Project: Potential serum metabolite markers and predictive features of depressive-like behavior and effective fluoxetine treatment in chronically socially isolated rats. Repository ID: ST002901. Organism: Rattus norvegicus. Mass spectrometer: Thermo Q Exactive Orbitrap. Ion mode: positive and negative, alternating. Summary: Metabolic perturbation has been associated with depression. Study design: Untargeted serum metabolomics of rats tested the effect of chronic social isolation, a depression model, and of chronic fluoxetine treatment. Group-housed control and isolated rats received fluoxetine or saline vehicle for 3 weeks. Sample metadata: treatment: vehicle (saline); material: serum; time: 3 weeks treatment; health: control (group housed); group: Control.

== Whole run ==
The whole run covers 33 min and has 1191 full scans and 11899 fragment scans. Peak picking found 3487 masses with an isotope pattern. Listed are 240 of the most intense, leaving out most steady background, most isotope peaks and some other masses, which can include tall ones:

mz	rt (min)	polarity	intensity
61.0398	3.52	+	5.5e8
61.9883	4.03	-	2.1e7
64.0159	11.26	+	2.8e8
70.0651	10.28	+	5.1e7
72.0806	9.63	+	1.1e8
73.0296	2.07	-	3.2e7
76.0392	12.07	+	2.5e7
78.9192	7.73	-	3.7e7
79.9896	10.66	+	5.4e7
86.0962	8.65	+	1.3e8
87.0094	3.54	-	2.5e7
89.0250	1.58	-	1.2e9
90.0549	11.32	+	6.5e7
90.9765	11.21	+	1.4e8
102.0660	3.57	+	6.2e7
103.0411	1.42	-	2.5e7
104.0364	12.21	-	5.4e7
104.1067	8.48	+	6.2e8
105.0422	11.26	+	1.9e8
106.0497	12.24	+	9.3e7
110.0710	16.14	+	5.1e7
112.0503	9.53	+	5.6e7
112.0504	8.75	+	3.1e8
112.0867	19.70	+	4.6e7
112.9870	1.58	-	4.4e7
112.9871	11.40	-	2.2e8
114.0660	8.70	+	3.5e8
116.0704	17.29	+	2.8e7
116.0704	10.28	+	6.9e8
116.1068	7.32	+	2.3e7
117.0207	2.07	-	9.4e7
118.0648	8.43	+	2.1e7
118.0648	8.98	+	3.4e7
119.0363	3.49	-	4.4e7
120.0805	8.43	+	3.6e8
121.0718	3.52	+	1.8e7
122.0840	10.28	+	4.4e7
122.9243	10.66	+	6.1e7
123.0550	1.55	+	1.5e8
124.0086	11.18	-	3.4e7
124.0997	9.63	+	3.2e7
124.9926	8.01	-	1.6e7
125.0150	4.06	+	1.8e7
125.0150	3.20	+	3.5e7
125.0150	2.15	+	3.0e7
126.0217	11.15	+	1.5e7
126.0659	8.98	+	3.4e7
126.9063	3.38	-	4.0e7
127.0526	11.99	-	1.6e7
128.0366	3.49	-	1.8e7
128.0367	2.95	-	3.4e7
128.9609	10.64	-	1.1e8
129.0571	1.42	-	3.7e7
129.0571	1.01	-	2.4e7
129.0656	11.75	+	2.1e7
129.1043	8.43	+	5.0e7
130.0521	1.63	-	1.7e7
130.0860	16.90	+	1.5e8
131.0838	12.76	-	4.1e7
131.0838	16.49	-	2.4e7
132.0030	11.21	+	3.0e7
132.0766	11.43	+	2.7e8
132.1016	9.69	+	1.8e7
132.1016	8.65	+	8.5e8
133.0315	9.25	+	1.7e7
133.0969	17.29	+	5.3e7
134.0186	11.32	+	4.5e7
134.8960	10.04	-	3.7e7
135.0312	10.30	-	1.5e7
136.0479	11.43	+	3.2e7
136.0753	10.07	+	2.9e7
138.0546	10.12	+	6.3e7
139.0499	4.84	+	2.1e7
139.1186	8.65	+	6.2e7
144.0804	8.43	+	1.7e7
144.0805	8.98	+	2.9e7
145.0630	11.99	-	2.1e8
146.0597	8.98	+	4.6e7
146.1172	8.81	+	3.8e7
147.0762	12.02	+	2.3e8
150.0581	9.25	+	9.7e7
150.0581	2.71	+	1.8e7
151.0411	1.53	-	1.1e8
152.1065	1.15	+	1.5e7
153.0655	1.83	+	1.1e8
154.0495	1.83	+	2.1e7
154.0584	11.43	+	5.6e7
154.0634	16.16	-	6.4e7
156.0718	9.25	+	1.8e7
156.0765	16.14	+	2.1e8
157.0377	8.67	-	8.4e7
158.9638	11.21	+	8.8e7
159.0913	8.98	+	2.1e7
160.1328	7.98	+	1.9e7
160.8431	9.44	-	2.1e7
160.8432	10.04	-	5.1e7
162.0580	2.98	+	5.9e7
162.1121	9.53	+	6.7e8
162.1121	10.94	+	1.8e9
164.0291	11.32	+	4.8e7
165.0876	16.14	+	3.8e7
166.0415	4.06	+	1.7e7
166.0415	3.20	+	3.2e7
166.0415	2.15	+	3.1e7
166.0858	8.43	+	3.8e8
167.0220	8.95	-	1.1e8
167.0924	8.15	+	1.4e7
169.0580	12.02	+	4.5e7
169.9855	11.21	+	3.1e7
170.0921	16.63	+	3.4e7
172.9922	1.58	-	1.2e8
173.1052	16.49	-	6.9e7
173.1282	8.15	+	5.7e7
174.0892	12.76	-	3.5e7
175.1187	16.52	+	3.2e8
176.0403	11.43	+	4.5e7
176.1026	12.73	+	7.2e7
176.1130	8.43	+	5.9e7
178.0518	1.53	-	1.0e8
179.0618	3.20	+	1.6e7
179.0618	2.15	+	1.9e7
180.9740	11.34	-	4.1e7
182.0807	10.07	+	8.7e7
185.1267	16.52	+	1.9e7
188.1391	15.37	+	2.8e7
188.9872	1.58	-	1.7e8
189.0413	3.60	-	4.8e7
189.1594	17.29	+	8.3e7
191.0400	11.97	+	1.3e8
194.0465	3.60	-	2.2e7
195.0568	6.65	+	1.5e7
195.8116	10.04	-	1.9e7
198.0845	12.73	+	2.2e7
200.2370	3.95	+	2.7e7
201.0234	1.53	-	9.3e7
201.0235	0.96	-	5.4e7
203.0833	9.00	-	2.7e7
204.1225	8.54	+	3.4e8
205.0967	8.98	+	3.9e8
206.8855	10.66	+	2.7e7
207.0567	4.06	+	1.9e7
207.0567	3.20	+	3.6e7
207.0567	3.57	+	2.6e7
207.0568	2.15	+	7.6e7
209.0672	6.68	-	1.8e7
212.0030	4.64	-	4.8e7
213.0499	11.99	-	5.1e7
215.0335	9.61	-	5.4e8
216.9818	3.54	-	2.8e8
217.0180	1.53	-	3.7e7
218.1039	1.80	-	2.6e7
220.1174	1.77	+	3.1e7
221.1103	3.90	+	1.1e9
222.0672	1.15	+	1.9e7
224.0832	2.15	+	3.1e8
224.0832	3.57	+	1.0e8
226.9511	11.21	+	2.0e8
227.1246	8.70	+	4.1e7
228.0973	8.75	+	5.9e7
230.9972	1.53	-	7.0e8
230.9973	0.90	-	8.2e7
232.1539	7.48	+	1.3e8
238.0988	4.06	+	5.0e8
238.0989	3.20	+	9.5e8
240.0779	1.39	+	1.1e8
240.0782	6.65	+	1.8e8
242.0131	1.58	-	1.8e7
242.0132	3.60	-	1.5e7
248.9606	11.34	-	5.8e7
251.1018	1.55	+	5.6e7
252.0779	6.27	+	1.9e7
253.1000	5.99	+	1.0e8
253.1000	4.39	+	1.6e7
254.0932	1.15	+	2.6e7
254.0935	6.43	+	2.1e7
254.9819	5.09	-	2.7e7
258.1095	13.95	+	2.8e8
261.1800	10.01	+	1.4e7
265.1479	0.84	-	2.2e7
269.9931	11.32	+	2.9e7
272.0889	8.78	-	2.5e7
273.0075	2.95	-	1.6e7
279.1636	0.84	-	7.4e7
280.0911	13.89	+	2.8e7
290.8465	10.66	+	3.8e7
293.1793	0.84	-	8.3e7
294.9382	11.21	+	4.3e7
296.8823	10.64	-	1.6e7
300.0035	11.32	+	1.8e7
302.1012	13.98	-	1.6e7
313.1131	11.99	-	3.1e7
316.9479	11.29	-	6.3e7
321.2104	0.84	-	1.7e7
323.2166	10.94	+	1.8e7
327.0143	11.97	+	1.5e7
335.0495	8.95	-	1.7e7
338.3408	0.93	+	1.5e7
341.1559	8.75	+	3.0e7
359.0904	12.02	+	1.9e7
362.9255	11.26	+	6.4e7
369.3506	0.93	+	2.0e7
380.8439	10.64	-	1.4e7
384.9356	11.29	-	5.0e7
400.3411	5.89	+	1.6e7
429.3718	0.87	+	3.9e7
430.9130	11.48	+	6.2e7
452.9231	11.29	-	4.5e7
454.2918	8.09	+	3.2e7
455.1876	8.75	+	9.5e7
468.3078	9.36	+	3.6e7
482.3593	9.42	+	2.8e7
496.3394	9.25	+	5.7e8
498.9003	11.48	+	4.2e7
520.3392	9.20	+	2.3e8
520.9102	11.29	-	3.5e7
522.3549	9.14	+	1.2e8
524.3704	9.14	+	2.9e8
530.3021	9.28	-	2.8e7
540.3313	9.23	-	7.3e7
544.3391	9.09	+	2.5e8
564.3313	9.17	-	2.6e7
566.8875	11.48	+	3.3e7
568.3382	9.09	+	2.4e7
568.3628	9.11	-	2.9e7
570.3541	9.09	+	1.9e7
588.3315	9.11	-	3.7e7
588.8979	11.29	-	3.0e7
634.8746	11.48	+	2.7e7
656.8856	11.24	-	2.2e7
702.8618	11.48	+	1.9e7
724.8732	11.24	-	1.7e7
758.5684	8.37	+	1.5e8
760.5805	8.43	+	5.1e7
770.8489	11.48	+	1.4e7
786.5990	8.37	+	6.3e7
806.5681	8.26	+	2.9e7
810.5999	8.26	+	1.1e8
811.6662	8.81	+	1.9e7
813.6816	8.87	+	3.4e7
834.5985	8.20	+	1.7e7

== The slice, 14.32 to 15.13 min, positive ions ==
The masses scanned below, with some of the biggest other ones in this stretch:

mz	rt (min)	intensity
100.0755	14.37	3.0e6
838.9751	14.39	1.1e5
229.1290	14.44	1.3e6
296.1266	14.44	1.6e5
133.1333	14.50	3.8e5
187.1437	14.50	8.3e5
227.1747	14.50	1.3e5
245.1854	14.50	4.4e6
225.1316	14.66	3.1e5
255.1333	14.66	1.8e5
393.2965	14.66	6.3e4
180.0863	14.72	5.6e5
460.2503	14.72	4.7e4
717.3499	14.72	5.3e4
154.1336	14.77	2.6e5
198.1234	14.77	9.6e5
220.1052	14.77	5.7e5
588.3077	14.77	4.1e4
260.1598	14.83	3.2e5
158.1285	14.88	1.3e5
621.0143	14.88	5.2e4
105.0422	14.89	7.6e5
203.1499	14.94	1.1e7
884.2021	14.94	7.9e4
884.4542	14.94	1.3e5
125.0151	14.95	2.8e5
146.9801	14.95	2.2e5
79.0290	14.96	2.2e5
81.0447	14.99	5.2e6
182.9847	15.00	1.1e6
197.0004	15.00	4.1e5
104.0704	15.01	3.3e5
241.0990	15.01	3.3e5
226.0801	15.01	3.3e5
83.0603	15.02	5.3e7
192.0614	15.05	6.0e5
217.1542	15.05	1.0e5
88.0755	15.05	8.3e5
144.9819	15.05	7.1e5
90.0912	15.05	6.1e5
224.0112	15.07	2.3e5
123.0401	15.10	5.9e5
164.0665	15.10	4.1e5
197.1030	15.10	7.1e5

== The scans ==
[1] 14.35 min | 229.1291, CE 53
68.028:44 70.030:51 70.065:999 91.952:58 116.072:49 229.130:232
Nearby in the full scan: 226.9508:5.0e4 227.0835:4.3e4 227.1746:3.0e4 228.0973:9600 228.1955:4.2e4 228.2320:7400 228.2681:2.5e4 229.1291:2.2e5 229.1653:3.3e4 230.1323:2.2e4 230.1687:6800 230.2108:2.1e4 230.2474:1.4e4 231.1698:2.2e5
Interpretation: The ion is C9H17N4O3+.
Possible structures for C9H16N4O3 [M+H]+ (probability):
  H-Gly-Pro-Gly-NH2, NCC(=O)N1CCCC1C(=O)NCC(N)=O (25%)
  something else (75%)
Peak assignments:
  m/z 229.130 C9H17N4O3+ (precursor)
  m/z 116.072 C5H10NO2+ (loss of C4H7N3O)
  m/z 70.065 C4H8N+ (loss of C5H9N3O3)

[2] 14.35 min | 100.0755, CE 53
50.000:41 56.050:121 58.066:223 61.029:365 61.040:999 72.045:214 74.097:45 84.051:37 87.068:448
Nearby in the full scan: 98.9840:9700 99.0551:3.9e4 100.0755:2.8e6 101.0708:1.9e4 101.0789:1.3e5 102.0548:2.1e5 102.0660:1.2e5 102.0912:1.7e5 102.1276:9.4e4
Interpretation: The ion is C5H10NO+. Some main peaks are unassigned, so the spectrum may be mixed.

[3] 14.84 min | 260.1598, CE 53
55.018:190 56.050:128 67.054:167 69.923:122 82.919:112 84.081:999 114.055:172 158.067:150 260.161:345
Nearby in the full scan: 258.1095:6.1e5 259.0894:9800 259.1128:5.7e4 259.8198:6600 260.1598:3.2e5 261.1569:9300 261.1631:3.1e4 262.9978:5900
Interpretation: C11H22N3O4+; most likely C11H21N3O4 as [M+H]+. No structure assigned.
Peak assignments:
  m/z 260.161 C11H22N3O4+ (precursor)
  m/z 114.055 C5H8NO2+ (loss of C6H14N2O2)
  m/z 84.081 C5H10N+ (loss of C6H12N2O4)
  m/z 67.054 C5H7+ (loss of C6H15N3O4)
  m/z 56.050 C3H6N+
  m/z 55.018 C3H3O+

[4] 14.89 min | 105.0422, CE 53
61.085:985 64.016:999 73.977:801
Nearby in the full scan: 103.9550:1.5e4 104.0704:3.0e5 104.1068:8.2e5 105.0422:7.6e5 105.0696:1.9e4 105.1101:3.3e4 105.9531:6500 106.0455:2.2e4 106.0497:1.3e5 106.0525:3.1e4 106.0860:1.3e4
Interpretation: Best ion formula, uncertain: C4H6N2Na+.

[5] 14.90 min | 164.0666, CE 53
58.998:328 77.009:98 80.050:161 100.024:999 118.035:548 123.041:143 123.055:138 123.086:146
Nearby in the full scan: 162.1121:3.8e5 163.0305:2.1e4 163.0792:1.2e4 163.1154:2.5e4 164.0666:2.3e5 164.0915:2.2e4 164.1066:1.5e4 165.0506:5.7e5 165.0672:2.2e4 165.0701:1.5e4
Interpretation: Probably not a sample metabolite as such: magnesium adduct ion, MgC6H10N3O+.

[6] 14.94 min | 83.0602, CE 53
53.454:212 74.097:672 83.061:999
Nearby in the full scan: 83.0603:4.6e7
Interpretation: The ion is C4H7N2+. This scan alone may not settle the call.

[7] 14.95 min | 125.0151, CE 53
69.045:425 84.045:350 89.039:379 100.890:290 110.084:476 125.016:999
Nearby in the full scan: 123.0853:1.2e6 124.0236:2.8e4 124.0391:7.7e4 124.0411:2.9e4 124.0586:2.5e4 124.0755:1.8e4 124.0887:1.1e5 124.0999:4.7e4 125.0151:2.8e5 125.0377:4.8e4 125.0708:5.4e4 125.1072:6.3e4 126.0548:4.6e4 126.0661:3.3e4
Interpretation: Best ion formula, uncertain: C7H6Cl+. This scan alone may not settle the call.

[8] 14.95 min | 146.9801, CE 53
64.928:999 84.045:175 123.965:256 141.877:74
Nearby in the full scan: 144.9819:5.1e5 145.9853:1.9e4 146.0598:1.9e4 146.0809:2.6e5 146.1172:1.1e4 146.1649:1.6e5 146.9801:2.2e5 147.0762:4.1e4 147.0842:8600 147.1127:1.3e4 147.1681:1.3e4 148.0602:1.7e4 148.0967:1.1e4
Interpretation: Reads as inorganic or metal-containing ion.

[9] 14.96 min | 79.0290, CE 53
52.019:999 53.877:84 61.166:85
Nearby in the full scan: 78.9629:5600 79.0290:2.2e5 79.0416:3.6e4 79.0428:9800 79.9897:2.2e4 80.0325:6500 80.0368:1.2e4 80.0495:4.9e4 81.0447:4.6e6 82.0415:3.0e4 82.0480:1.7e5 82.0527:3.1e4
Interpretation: C4H3N2+; most likely C4H2N2 as [M+H]+. No structure assigned. This scan alone may not settle the call.
Peak assignments:
  m/z 52.019 C3H2N+ (loss of HCN)

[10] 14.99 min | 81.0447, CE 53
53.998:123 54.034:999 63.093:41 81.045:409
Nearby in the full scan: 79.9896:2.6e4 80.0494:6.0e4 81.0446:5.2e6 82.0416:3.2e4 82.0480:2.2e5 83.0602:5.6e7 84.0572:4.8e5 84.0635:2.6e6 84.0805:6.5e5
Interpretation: C4H5N2+; most likely C4H4N2 as [M+H]+. No structure assigned.
Possible structures for C4H4N2 [M+H]+ (probability):
  Pyrimidine, c1cncnc1 (29%)
  Pyridazine, c1ccnnc1 (7%)
  Pyrazine, c1cnccn1 (7%)
  something else (57%)
Peak assignments:
  m/z 81.045 C4H5N2+ (precursor)
  m/z 54.034 C3H4N+ (loss of HCN)

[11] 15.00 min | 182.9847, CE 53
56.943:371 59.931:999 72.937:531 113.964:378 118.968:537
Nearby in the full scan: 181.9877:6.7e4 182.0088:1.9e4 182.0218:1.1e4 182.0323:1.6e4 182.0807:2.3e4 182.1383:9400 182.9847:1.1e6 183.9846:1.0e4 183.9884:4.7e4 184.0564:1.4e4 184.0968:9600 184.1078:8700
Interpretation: Reads as inorganic or metal-containing ion.

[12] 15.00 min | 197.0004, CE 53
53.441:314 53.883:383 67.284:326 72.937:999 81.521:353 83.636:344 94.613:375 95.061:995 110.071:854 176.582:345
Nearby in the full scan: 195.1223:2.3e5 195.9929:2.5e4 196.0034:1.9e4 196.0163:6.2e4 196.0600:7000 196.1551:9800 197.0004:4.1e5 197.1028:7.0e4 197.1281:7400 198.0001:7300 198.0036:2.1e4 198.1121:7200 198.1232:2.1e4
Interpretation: Reads as inorganic or metal-containing ion. This scan alone may not settle the call.

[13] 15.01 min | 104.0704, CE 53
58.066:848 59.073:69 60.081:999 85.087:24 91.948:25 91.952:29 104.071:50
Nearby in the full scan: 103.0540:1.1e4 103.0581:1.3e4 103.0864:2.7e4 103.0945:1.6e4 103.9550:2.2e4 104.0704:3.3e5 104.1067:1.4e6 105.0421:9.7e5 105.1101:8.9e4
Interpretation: C4H10NO2+; most likely C4H9NO2 as [M+H]+. No structure assigned. The spectrum may be mixed.
Peak assignments:
  m/z 104.071 C4H10NO2+ (precursor)
  m/z 60.081 C3H10N+ (loss of CO2)
  m/z 58.066 C3H8N+ (loss of CH2O2)

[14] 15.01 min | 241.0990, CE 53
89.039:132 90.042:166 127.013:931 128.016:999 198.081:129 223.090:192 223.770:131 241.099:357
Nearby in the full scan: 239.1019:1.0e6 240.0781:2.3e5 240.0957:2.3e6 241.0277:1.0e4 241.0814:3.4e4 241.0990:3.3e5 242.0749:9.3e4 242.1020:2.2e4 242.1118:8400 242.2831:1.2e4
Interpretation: Neutral losses: H2O to 223.090. No confident formula. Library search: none.

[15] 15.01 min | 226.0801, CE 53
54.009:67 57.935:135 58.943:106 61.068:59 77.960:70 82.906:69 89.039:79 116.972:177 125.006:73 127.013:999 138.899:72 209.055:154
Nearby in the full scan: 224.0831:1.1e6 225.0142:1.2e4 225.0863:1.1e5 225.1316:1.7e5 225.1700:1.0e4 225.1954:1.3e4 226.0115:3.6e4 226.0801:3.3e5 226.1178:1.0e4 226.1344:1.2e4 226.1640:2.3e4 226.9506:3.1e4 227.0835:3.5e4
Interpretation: The ion is C12H15ClNO+. The selected precursor is its M+2 isotope peak.

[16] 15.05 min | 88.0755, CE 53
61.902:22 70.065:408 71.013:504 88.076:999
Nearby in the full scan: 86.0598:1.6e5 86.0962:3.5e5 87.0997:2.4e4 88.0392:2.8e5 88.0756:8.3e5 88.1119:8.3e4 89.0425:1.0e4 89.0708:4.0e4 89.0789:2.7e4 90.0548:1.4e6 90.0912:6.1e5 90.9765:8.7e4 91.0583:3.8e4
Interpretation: C4H10NO+; most likely C4H9NO as [M+H]+. No structure assigned.

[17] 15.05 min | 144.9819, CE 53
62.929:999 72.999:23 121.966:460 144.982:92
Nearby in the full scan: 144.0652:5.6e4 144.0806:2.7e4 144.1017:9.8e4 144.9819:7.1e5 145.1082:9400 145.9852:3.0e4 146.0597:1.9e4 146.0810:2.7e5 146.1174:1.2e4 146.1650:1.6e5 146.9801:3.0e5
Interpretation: Reads as inorganic or metal-containing ion. This scan alone may not settle the call.

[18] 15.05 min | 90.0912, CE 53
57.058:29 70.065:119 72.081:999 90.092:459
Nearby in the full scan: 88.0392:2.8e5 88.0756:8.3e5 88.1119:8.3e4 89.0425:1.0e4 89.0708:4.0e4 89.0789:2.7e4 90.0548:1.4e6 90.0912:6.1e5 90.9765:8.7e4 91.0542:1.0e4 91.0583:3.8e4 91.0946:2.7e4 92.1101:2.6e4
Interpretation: Tentatively Dimethylethanolamine, CN(C)CCO (C4H11NO, [M+H]+). Class: Organonitrogen compounds. The spectrum may be mixed.
Possible structures for C4H11NO [M+H]+ (probability):
  Dimethylethanolamine, CN(C)CCO (58%)
  something else (42%)
Peak assignments:
  m/z 90.092 C4H12NO+ (precursor)
  m/z 72.081 C4H10N+ (loss of H2O)

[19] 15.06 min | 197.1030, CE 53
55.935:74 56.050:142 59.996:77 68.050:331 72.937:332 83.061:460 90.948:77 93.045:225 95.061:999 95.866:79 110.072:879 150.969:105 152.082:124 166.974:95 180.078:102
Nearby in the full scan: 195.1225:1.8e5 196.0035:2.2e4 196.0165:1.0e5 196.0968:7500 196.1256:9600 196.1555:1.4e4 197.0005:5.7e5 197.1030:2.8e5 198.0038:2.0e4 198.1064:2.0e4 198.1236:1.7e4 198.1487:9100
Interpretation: C8H13N4O2+; most likely C8H12N4O2 as [M+H]+. No structure assigned. Class: Carboxylic acids and derivatives. The spectrum may be mixed.
Possible structures for C8H12N4O2 [M+H]+ (probability):
  2-acetamido-3-(1H-imidazol-5-yl)propanamide, CC(=O)NC(Cc1cnc[nH]1)C(N)=O (43%)
  N-acetyl-2-amino-3-(1H-imidazol-5-yl)propanamide, CC(=O)NC(=O)C(N)Cc1cnc[nH]1 (32%)
  something else (25%)
Peak assignments:
  m/z 180.078 C8H10N3O2+ (loss of NH3)
  m/z 152.082 C7H10N3O+ (loss of CH3NO)
  m/z 110.072 C5H8N3+ (loss of C3H5NO2)
  m/z 95.061 C5H7N2+ (loss of C3H6N2O2)
  m/z 93.045 C5H5N2+ (loss of C3H8N2O2)
  m/z 83.061 C4H7N2+ (loss of C4H6N2O2)
  m/z 68.050 C4H6N+ (loss of C4H7N3O2)
  m/z 56.050 C3H6N+ (loss of C5H7N3O2)

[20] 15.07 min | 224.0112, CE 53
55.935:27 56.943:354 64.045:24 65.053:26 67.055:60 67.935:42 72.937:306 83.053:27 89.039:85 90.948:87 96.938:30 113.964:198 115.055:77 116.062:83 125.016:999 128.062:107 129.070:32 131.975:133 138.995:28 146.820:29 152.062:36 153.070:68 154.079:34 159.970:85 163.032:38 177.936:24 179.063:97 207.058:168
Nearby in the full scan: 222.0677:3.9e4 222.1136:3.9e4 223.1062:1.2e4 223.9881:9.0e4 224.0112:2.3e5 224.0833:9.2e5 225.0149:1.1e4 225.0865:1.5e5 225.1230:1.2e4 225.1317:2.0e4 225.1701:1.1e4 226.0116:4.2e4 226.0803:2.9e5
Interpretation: No confident formula. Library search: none. The spectrum may be mixed.

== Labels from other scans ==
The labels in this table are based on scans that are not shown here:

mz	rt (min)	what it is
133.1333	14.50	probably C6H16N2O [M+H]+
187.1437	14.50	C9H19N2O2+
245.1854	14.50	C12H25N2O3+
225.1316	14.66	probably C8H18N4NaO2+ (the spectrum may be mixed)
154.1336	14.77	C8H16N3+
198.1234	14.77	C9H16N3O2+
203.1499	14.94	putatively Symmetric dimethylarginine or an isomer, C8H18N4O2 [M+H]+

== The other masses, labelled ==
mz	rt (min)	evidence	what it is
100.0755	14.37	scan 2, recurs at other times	probably C5H10NO+ (the spectrum may be mixed) (perhaps background, or a peak's tail)
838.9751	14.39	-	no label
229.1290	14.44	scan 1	C9H17N4O3+
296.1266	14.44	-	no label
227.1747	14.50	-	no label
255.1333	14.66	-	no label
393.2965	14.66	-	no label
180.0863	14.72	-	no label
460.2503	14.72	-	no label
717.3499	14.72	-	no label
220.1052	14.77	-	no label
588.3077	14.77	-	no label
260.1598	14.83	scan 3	probably C11H21N3O4 [M+H]+
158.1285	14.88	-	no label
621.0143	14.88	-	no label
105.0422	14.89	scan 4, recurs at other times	tentatively C4H6N2Na+ (perhaps background, or a peak's tail)
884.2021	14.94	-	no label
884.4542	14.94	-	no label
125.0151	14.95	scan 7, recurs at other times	tentatively C7H6Cl+ (perhaps background, or a peak's tail)
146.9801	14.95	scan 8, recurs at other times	probably an inorganic or metal-containing ion (perhaps background, or a peak's tail)
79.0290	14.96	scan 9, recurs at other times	probably C4H2N2 [M+H]+ (perhaps background, or a peak's tail)
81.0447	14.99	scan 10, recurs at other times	probably C4H4N2 [M+H]+ (perhaps background, or a peak's tail)
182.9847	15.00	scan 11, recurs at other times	probably an inorganic or metal-containing ion (perhaps background, or a peak's tail)
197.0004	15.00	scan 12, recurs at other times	probably an inorganic or metal-containing ion (perhaps background, or a peak's tail)
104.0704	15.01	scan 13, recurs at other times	probably C4H9NO2 [M+H]+ (the spectrum may be mixed) (perhaps background, or a peak's tail)
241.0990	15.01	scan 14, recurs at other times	no label (perhaps background, or a peak's tail)
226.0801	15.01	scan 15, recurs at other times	perhaps an isotope peak of C12H15ClNO+ (perhaps background, or a peak's tail)
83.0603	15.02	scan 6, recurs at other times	probably C4H7N2+ (perhaps background, or a peak's tail)
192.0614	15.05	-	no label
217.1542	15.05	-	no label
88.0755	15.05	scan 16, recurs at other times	probably C4H9NO [M+H]+ (perhaps background, or a peak's tail)
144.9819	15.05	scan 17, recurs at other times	probably an inorganic or metal-containing ion (perhaps background, or a peak's tail)
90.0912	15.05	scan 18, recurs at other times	tentatively Dimethylethanolamine, C4H11NO [M+H]+ (the spectrum may be mixed) (perhaps background, or a peak's tail)
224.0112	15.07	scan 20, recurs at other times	no label (perhaps background, or a peak's tail)
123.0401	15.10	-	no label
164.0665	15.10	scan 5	probably a magnesium adduct ion
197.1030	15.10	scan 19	probably C8H12N4O2 [M+H]+ (the spectrum may be mixed)